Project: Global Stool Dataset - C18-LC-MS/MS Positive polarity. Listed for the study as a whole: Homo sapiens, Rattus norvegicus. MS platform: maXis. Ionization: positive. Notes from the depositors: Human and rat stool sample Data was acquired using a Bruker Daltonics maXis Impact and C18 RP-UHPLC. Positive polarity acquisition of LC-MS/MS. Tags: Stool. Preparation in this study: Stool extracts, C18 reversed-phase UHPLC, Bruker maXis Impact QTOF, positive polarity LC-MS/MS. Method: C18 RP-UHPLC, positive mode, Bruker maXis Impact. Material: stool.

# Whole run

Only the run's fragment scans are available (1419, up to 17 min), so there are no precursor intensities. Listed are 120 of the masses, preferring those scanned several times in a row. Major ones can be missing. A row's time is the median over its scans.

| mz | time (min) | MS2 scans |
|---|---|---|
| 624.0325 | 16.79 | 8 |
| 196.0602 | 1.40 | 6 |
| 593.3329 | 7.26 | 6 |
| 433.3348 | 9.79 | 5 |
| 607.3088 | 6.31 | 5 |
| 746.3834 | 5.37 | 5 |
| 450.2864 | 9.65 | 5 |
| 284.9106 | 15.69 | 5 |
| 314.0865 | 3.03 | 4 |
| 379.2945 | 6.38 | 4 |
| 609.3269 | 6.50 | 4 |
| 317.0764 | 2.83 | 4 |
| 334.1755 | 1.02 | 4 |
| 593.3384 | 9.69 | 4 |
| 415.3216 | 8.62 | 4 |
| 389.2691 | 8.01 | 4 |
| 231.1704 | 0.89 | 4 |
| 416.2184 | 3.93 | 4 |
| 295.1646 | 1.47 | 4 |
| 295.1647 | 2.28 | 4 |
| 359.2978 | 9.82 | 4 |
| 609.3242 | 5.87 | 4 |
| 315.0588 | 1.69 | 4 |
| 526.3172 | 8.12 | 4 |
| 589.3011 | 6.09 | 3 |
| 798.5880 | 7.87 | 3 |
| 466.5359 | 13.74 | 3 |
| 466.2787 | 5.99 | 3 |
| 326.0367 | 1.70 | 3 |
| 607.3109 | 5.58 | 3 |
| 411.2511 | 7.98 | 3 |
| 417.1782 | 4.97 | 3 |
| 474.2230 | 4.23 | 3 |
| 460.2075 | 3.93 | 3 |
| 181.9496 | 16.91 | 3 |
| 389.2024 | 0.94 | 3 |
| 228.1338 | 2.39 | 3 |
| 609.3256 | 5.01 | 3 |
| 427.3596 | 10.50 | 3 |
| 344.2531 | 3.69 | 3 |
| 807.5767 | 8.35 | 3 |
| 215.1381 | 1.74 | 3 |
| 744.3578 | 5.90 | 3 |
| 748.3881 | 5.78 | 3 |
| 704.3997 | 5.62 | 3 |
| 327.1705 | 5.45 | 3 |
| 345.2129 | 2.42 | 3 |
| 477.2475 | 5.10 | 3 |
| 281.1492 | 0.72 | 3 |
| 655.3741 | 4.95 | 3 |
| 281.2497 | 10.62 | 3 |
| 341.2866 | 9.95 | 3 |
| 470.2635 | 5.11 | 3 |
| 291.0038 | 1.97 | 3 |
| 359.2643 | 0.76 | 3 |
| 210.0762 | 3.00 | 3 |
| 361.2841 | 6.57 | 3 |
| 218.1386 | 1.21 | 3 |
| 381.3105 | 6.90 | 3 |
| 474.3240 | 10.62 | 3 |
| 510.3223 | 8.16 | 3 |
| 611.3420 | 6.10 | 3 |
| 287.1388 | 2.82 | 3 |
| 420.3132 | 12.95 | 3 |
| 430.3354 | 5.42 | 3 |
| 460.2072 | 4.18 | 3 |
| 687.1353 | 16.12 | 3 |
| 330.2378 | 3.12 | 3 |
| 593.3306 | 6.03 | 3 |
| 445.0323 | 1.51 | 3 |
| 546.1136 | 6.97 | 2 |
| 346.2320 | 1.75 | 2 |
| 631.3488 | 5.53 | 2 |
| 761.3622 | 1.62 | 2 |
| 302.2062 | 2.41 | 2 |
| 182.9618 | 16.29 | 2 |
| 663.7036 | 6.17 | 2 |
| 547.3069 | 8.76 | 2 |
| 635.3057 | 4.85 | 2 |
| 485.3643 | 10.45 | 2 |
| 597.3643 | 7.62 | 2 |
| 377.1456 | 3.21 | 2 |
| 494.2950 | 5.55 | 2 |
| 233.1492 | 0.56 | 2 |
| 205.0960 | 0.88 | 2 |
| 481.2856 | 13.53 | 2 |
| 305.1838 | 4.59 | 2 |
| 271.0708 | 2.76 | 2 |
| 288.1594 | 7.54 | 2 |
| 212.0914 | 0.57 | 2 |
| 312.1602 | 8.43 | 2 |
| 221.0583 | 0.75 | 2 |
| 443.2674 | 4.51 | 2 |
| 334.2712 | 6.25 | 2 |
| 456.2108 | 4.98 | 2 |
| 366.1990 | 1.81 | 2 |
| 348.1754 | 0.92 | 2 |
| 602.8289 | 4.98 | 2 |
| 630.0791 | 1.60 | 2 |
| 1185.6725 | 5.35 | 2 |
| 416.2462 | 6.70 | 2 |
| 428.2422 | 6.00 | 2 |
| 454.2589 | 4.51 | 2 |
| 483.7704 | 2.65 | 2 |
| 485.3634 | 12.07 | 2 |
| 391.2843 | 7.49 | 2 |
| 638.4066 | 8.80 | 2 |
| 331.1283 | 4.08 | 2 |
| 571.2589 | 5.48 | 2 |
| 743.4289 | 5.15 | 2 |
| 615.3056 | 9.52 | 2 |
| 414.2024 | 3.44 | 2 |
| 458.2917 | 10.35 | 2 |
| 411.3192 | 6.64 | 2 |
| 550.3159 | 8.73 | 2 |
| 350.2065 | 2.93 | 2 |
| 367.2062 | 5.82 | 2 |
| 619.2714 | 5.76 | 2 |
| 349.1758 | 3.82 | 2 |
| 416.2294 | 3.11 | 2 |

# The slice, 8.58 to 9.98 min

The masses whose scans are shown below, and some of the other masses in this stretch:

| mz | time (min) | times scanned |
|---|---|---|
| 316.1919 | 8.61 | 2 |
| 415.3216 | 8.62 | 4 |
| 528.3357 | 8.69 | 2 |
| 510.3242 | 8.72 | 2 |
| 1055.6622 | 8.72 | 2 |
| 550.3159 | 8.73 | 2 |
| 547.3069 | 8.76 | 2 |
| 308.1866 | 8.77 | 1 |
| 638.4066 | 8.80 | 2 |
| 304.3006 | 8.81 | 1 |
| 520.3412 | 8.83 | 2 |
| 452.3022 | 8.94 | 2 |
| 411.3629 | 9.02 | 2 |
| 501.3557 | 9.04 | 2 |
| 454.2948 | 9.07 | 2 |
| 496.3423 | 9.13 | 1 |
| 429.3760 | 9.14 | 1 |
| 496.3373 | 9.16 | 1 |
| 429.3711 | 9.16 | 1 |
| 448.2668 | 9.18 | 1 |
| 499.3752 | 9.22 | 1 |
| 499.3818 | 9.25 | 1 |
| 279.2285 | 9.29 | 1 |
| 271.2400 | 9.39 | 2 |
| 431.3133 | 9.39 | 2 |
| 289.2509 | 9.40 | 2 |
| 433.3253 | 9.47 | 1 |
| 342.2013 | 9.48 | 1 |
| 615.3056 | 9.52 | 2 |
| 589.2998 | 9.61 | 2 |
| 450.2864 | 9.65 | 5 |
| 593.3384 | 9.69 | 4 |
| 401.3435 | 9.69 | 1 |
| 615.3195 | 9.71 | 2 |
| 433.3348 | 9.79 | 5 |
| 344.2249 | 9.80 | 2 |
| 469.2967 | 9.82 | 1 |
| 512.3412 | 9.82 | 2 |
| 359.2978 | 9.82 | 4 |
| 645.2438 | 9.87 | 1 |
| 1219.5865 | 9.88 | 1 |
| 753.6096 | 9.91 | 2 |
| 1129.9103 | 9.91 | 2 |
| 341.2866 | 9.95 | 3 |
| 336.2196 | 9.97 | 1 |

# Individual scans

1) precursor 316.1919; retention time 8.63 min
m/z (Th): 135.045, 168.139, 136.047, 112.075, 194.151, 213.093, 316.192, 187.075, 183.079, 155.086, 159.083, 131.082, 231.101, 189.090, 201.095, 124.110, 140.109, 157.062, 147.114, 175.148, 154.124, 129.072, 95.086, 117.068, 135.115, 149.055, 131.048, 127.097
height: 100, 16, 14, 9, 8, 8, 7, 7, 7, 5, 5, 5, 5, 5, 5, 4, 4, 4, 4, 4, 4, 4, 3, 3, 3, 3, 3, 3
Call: Ion C19H26NO3+, likely [M+H]+ of C19H25NO3; structure open. A better scan would help confirm this.
Ranked candidates for C19H25NO3 [M+H]+:
  piperettine, O=C(CCCCC=Cc1ccc2c(c1)OCO2)N1CCCCC1 (0.18)
  something else (0.82)
Peak formulas, by exact mass:
  316.192 precursor
  231.101 C14H15O3+ (C5H11N lost)
  213.093 C14H13O2+
  189.090 C12H13O2+
  187.075 C12H11O2+
  183.079 C13H11O+
  168.139 C10H18NO+
  155.086 C12H11+
  135.045 C8H7O2+
  124.110 C8H14N+
  112.075 C6H10NO+

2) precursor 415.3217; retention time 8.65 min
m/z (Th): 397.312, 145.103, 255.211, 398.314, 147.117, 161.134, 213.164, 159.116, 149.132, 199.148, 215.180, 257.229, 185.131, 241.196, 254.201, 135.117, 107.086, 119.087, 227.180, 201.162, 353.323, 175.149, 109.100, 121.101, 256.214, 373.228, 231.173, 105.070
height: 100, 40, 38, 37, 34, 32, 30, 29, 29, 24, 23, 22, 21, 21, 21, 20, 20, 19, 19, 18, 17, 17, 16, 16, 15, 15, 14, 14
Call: Likely trihydroxycholestanoic acid, CC(CCCC(C)C1CCC2C3C(O)CC4CC(O)CCC4(C)C3CC(O)C12C)C(=O)O or a close isomer (C27H46O5, [M+H-2H2O]+). Likely class: Steroids and steroid derivatives.
Ranked candidates for C27H46O5 [M+H-2H2O]+:
  trihydroxycholestanoic acid, CC(CCCC(C)C1CCC2C3C(O)CC4CC(O)CCC4(C)C3CC(O)C12C)C(=O)O (0.20)
  CC(CCCC(C)C1CC(O)C2C3C(O)CC4CC(O)CCC4(C)C3CCC12C)C(=O)O (0.06)
  CCC1C(O)C2C(CC(O)C3(C)C(C(C)CC(C)C(=O)O)CCC23)C2(C)CCC(O)CC12 (0.04)
  something else (0.70)
Peak formulas, by exact mass:
  397.312 C27H41O2+ (H2O lost)
  353.323 C26H41+ (CH2O3 lost)
  257.229 C19H29+
  255.211 C19H27+
  241.196 C18H25+
  231.173 C16H23O+
  227.180 C17H23+
  215.180 C16H23+
  213.164 C16H21+
  201.162 C15H21+
  199.148 C15H19+
  185.131 C14H17+
  175.149 C13H19+
  159.116 C12H15+
  149.132 C11H17+
  147.117 C11H15+
  135.117 C10H15+
  121.101 C9H13+
  119.087 C9H11+
  109.100 C8H13+
  107.086 C8H11+
  105.070 C8H9+

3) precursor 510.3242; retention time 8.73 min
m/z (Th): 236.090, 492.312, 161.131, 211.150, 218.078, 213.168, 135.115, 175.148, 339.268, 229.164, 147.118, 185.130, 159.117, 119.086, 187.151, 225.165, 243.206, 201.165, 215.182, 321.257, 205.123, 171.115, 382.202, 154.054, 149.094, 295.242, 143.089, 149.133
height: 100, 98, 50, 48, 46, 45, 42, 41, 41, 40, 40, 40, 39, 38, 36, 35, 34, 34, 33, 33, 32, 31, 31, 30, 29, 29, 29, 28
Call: Ion formula probably C31H44NO5+.
Ranked candidates for C31H45NO6 [M+H-H2O]+:
  CC(CCC(=O)Nc1ccc(O)c(C(=O)O)c1)C1CCC2C3CCC4CC(O)CCC4(C)C3CC(O)C12C (in silico) (0.19)
  something else (0.81)
Peak formulas, by exact mass:
  492.312 C31H42NO4+ (H2O lost)
  382.202 C23H28NO4+
  339.268 C24H35O+
  321.257 C24H33+
  295.242 C22H31+
  236.090 C12H14NO4+
  225.165 C17H21+
  218.078 C12H12NO3+
  211.150 C16H19+
  205.123 C13H17O2+
  201.165 C15H21+
  185.130 C14H17+
  175.148 C13H19+
  171.115 C13H15+
  161.131 C12H17+
  159.117 C12H15+
  149.133 C11H17+
  149.094 C10H13O+
  135.115 C10H15+
  119.086 C9H11+

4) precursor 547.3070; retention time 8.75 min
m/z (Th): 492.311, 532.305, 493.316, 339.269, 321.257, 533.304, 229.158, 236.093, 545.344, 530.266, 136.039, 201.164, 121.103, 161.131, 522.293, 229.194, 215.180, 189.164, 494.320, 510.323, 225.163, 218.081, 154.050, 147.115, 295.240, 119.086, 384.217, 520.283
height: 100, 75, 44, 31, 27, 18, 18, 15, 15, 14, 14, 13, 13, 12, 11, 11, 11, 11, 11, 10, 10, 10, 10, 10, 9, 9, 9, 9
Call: Small ions: 121.103 C9H13+. Formula: undetermined. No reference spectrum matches.

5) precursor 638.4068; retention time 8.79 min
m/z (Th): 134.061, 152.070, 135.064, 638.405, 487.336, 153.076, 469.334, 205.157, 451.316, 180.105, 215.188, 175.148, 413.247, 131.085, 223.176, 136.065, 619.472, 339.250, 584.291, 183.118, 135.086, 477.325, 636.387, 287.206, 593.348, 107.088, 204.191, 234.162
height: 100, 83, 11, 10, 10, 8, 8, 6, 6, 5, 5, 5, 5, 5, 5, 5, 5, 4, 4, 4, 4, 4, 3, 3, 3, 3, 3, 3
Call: [M+H]+ of C38H55NO7; a weak lead is CNc1ccccc1C(=O)OC1CC2(C)C(O)CC3(C)C(C(=O)CC4C5(C)CCC(O)C(C)(CO)C5CCC43C)C2CC1(C)C=O or something close to it. Likely class: Prenol lipids.
Ranked candidates for C38H55NO7 [M+H]+:
  CNc1ccccc1C(=O)OC1CC2(C)C(O)CC3(C)C(C(=O)CC4C5(C)CCC(O)C(C)(CO)C5CCC43C)C2CC1(C)C=O (0.43)
  CNc1ccccc1C(=O)OC1CC2(C)C(O)CC3(C)C4(C)CCC5C(C)(CO)C(O)CCC5(C)C4CC4OC43C2CC1(C)C=O (0.18)
  something else (0.39)
Peak formulas, by exact mass:
  638.405 precursor
  469.334 C30H45O4+
  451.316 C30H43O3+
  339.250 C20H35O4+
  205.157 C14H21O+
  175.148 C13H19+
  152.070 C8H10NO2+
  134.061 C8H8NO+
  131.085 C10H11+

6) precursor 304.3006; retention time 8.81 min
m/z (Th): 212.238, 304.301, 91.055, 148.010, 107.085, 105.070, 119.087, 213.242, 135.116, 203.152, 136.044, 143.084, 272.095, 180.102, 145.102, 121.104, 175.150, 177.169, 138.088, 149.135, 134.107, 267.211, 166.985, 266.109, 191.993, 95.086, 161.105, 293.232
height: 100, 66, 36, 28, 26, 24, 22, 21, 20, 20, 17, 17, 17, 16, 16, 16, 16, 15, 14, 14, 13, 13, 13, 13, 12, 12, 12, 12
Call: Ion formula probably C21H38N+.

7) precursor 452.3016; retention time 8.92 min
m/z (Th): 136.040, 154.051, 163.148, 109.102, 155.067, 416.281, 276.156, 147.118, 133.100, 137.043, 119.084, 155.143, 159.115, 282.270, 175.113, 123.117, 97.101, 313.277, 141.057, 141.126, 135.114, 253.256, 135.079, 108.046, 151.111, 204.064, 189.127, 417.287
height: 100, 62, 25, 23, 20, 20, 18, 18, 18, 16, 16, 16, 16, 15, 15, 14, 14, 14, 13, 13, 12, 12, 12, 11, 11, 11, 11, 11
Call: Ion formula probably C25H42NO6+.
Peak formulas, by exact mass:
  416.281 C25H38NO4+ (2 H2O lost)
  204.064 C11H10NO3+
  189.127 C13H17O+
  175.113 C12H15O+
  163.148 C12H19+
  159.115 C12H15+
  155.143 C10H19O+
  154.051 C7H8NO3+
  151.111 C10H15O+
  147.118 C11H15+
  141.126 C9H17O+
  136.040 C7H6NO2+
  135.079 C9H11O+
  133.100 C10H13+
  123.117 C9H15+
  119.084 C9H11+
  109.102 C8H13+
  108.046 C6H6NO+
  97.101 C7H13+

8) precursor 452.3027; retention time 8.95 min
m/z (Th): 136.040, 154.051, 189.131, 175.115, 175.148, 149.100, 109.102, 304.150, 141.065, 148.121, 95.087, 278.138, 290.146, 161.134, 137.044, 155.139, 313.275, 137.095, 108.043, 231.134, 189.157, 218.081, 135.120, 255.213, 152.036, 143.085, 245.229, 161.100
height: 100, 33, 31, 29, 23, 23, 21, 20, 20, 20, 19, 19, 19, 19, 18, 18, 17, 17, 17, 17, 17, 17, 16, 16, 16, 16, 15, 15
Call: Ion formula probably C25H42NO6+.
Peak formulas, by exact mass:
  313.275 C19H37O3+
  278.138 C15H20NO4+
  255.213 C19H27+
  218.081 C12H12NO3+
  175.148 C13H19+
  161.134 C12H17+
  154.051 C7H8NO3+
  152.036 C7H6NO3+
  143.085 C11H11+
  137.095 C9H13O+
  109.102 C8H13+
  95.087 C7H11+

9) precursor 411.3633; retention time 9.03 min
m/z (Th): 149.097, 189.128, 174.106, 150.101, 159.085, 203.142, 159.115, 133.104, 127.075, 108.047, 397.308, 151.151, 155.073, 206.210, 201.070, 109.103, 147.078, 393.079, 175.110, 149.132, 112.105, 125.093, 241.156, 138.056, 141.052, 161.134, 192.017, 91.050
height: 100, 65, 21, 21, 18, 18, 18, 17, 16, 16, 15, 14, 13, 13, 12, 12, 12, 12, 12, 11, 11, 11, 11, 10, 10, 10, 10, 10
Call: Ion formula probably C29H47O+. A better scan would help confirm this. Some main peaks are unassigned, so the spectrum may be mixed.

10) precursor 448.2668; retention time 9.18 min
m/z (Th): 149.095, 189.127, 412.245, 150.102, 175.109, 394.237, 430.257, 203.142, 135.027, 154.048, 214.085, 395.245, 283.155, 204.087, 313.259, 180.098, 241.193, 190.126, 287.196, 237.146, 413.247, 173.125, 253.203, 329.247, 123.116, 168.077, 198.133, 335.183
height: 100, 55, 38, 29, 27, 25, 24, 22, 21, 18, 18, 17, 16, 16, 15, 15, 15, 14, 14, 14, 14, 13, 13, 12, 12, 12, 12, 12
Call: Precursor loses H2O to 430.257, 2 H2O to 412.245, 3 H2O to 394.237. Candidate ion formulas, none certain: C23H39NNaO6+ 0.48; C20H38N3O8+ 0.36. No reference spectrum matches.

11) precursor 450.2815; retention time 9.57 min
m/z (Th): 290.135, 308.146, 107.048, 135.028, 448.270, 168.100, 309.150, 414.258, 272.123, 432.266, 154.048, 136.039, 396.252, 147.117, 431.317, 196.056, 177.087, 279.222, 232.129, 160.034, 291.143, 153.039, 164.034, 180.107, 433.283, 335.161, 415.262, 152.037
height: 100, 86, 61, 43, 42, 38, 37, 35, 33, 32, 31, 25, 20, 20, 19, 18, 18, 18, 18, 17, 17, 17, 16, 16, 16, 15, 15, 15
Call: Ion formula probably C25H40NO6+. A better scan would help confirm this.
Peak formulas, by exact mass:
  414.258 C25H36NO4+ (2 H2O lost)
  396.252 C25H34NO3+ (3 H2O lost)
  308.146 C16H22NO5+
  290.135 C16H20NO4+
  168.100 C9H14NO2+
  164.034 C8H6NO3+
  153.039 C4H9O6+
  147.117 C11H15+
  136.039 C7H6NO2+
  135.028 C4H7O5+
  107.048 C7H7O+

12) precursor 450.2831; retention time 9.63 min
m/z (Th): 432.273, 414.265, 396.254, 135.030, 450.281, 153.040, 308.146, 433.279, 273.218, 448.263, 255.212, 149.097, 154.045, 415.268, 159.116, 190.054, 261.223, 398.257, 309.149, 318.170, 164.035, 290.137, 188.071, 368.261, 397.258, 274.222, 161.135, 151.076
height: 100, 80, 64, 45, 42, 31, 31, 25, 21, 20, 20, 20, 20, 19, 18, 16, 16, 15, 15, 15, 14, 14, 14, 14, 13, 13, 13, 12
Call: Ion formula probably C25H40NO6+.
Peak formulas, by exact mass:
  450.281 precursor
  432.273 C25H38NO5+ (H2O lost)
  414.265 C25H36NO4+ (2 H2O lost)
  396.254 C25H34NO3+ (3 H2O lost)
  368.261 C24H34NO2+
  318.170 C18H24NO4+
  308.146 C16H22NO5+
  290.137 C16H20NO4+
  273.218 C19H29O+
  261.223 C18H29O+
  255.212 C19H27+
  188.071 C11H10NO2+
  164.035 C8H6NO3+
  159.116 C12H15+
  153.040 C4H9O6+
  151.076 C9H11O2+
  149.097 C10H13O+

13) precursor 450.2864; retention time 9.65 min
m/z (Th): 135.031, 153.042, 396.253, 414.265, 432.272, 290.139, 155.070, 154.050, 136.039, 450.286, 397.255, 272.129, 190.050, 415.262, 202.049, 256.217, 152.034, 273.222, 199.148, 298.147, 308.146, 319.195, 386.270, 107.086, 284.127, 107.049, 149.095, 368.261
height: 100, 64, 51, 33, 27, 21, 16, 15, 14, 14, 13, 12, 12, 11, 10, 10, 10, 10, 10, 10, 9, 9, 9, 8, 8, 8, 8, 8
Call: Ion formula probably C25H40NO6+.
Peak formulas, by exact mass:
  450.286 precursor
  432.272 C25H38NO5+ (H2O lost)
  414.265 C25H36NO4+ (2 H2O lost)
  396.253 C25H34NO3+ (3 H2O lost)
  386.270 C24H36NO3+ (CH2O2 + H2O lost)
  368.261 C24H34NO2+
  308.146 C16H22NO5+
  290.139 C16H20NO4+
  273.222 C19H29O+
  202.049 C11H8NO3+
  199.148 C15H19+
  190.050 C10H8NO3+
  155.070 C8H11O3+
  154.050 C7H8NO3+
  152.034 C7H6NO3+
  149.095 C10H13O+
  136.039 C7H6NO2+
  107.086 C8H11+
  107.049 C7H7O+

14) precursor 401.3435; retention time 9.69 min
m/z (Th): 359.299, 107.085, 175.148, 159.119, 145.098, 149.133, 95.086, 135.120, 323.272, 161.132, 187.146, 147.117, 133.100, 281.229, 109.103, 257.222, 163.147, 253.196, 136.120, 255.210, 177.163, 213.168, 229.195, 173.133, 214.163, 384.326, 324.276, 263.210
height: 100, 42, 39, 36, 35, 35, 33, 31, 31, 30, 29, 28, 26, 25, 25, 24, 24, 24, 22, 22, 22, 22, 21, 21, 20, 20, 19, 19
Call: Ion formula probably C27H45O2+. Some main peaks are unassigned, so the spectrum may be mixed.

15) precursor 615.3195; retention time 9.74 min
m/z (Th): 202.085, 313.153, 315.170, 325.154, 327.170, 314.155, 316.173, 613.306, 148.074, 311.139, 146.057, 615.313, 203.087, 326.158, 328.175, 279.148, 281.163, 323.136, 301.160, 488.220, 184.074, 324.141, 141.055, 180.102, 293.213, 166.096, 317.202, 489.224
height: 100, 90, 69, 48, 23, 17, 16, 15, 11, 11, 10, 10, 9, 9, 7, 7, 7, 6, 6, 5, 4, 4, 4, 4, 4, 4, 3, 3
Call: [M+Na]+ of C33H44N4O6; best candidate, uncertain: Urobilinogen, CCC1=C(C)C(Cc2[nH]c(Cc3[nH]c(CC4NC(=O)C(C)=C4CC)c(C)c3CCC(=O)O)c(CCC(=O)O)c2C)NC1=O. Likely class: Tetrapyrroles and derivatives.
Ranked candidates for C33H44N4O6 [M+Na]+:
  Urobilinogen, CCC1=C(C)C(Cc2[nH]c(Cc3[nH]c(CC4NC(=O)C(C)=C4CC)c(C)c3CCC(=O)O)c(CCC(=O)O)c2C)NC1=O (0.54)
  CCC1=C(C)C(Cc2[nH]c(Cc3[nH]c(CC4NC(=O)C(CC)=C4C)c(C)c3CCC(=O)O)c(CCC(=O)O)c2C)NC1=O (0.16)
  something else (0.30)
Peak formulas, by exact mass:
  141.055 C7H9O3+

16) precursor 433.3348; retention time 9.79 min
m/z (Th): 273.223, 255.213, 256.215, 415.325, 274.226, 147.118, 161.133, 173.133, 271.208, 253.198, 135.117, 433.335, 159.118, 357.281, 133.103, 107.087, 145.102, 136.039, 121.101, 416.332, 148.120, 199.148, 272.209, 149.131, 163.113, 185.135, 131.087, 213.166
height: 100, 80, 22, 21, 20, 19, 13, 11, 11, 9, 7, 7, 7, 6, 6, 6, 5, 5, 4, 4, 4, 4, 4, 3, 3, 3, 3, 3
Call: [M+H]+ of C27H44O4; a weak lead is Barbourgenin, CC1C2C(CC3C4CCC5CC(O)CCC5(C)C4CCC32C)OC12CCC(CO)CO2 or something close to it.
Peak formulas, by exact mass:
  433.335 precursor
  357.281 C24H37O2+ (C3H8O2 lost)
  273.223 C19H29O+
  255.213 C19H27+
  173.133 C13H17+
  161.133 C12H17+
  159.118 C12H15+
  147.118 C11H15+
  145.102 C11H13+
  135.117 C10H15+
  121.101 C9H13+
  107.087 C8H11+

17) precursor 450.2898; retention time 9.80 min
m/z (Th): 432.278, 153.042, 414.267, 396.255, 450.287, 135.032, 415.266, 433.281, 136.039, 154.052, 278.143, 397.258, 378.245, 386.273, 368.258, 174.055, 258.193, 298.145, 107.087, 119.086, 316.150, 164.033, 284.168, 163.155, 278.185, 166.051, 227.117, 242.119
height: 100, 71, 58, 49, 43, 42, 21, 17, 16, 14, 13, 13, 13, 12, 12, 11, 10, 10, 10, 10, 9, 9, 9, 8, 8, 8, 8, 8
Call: Ion formula probably C25H40NO6+. A better scan would help confirm this.
Peak formulas, by exact mass:
  450.287 precursor
  432.278 C25H38NO5+ (H2O lost)
  414.267 C25H36NO4+ (2 H2O lost)
  396.255 C25H34NO3+ (3 H2O lost)
  378.245 C25H32NO2+
  368.258 C24H34NO2+
  242.119 C15H16NO2+
  174.055 C10H8NO2+
  166.051 C8H8NO3+
  164.033 C8H6NO3+
  119.086 C9H11+
  107.087 C8H11+

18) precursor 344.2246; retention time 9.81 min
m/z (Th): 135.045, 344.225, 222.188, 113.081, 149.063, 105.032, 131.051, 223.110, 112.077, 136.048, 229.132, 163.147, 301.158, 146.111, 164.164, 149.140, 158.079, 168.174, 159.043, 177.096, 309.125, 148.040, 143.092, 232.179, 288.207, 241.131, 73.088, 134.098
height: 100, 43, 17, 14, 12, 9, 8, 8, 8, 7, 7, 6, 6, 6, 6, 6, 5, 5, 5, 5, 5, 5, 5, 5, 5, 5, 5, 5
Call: Ion formula probably C21H30NO3+. Likely class: Benzodioxoles.
Peak formulas, by exact mass:
  344.225 precursor
  168.174 C11H22N+
  163.147 C12H19+
  159.043 C10H7O2+
  158.079 C7H12NO3+
  148.040 C8H6NO2+
  135.045 C8H7O2+
  112.077 C6H10NO+
  105.032 C7H5O+

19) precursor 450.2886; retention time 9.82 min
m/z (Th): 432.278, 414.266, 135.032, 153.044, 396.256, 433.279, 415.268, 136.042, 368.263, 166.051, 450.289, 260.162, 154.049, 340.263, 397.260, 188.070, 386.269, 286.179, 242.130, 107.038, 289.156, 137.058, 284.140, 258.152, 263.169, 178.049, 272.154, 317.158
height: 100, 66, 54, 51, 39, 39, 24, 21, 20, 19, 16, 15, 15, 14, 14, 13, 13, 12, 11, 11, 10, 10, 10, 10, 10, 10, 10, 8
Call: Ion formula probably C25H40NO6+. A better scan would help confirm this.
Peak formulas, by exact mass:
  450.289 precursor
  432.278 C25H38NO5+ (H2O lost)
  414.266 C25H36NO4+ (2 H2O lost)
  396.256 C25H34NO3+ (3 H2O lost)
  386.269 C24H36NO3+ (CH2O2 + H2O lost)
  340.263 C23H34NO+
  286.179 C18H24NO2+
  188.070 C11H10NO2+
  178.049 C9H8NO3+
  166.051 C8H8NO3+
  137.058 C8H9O2+

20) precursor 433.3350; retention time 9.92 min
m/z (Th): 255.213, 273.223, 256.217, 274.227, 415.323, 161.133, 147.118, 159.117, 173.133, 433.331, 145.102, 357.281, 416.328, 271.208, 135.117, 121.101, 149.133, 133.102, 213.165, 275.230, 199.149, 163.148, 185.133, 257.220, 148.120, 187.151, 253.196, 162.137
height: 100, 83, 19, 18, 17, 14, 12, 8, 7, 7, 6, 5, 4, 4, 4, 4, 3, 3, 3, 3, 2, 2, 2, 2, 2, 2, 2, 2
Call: [M+H]+ of C27H44O4; a weak lead is Barbourgenin, CC1C2C(CC3C4CCC5CC(O)CCC5(C)C4CCC32C)OC12CCC(CO)CO2 or something close to it.
Peak formulas, by exact mass:
  433.331 precursor
  415.323 C27H43O3+ (H2O lost)
  357.281 C24H37O2+ (C3H8O2 lost)
  273.223 C19H29O+
  255.213 C19H27+
  173.133 C13H17+
  161.133 C12H17+
  159.117 C12H15+
  147.118 C11H15+
  145.102 C11H13+

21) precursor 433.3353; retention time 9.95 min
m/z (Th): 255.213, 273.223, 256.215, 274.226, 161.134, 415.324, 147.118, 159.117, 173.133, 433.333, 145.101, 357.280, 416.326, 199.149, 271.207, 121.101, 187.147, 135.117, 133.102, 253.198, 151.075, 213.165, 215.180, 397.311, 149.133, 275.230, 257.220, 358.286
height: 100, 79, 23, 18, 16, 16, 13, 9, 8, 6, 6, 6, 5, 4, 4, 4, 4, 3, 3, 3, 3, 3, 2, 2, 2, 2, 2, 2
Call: [M+H]+ of C27H44O4; a weak lead is Barbourgenin, CC1C2C(CC3C4CCC5CC(O)CCC5(C)C4CCC32C)OC12CCC(CO)CO2 or something close to it.
Peak formulas, by exact mass:
  433.333 precursor
  415.324 C27H43O3+ (H2O lost)
  357.280 C24H37O2+ (C3H8O2 lost)
  273.223 C19H29O+
  255.213 C19H27+
  199.149 C15H19+
  173.133 C13H17+
  161.134 C12H17+
  159.117 C12H15+
  147.118 C11H15+
  145.101 C11H13+

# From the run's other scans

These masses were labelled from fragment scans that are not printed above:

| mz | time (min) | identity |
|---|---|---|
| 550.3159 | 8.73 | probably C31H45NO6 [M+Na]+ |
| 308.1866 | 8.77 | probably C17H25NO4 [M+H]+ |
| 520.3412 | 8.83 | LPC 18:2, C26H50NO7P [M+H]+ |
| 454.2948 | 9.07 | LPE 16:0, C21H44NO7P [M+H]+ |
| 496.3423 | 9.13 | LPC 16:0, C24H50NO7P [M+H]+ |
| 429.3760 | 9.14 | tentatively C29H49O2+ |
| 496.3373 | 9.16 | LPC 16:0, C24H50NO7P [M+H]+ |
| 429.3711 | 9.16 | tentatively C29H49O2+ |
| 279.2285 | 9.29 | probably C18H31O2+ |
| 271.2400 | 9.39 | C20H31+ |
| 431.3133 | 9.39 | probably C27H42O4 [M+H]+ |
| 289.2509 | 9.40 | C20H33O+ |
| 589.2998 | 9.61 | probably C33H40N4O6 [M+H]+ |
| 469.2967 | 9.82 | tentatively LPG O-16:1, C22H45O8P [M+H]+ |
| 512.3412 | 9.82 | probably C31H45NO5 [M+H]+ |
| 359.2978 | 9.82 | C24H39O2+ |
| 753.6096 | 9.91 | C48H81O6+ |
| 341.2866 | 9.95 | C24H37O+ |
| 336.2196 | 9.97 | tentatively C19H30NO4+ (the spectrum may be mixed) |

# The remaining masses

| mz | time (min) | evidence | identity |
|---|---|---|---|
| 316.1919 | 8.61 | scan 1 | probably C19H25NO3 [M+H]+ |
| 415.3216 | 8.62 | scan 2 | likely trihydroxycholestanoic acid or an isomer, C27H46O5 [M+H-2H2O]+ |
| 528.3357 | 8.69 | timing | probably [M+H]+ of the molecule that gives 550.3159 (C31H45NO6) |
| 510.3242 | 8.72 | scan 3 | tentatively C31H44NO5+ |
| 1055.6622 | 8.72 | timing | probably [2M+H]+ of the molecule that gives 550.3159 (C31H45NO6) |
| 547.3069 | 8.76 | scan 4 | unassigned |
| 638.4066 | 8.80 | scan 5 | tentatively CNc1ccccc1C(=O)OC1CC2(C)C(O)CC3(C)C(C(=O)CC4C5(C)CCC(O)C(C)(CO)C5CCC43C)C2CC1(C)C=O or an isomer, C38H55NO7 [M+H]+ |
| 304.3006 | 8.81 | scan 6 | tentatively C21H38N+ |
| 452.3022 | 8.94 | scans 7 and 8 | tentatively C25H42NO6+ |
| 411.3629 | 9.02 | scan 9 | tentatively C29H47O+ (the spectrum may be mixed) |
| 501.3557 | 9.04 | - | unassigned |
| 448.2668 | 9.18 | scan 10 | unassigned |
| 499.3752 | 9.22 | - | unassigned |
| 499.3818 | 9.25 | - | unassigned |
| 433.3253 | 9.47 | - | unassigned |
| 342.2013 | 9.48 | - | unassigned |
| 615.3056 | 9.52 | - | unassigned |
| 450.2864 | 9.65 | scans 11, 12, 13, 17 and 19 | tentatively C25H40NO6+ |
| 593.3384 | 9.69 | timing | probably [M+H]+ of the molecule that gives 615.3195 (tentatively Urobilinogen) |
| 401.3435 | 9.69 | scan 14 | tentatively C27H45O2+ (the spectrum may be mixed) |
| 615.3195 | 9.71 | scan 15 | tentatively Urobilinogen, C33H44N4O6 [M+Na]+ |
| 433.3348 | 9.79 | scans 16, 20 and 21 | tentatively Barbourgenin or an isomer, C27H44O4 [M+H]+ |
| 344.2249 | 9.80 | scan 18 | tentatively C21H30NO3+ |
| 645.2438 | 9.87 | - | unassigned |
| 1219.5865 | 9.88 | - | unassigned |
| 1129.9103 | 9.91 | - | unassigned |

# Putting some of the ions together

- At 8.73 min, 3 masses probably come from one molecule, C31H45NO6: 550.3159 [M+Na]+, 528.3357 [M+H]+ and 1055.6622 [2M+H]+.
- At 9.71 min, 2 masses probably come from one molecule, tentatively Urobilinogen (C33H44N4O6): 615.3195 [M+Na]+ and 593.3384 [M+H]+.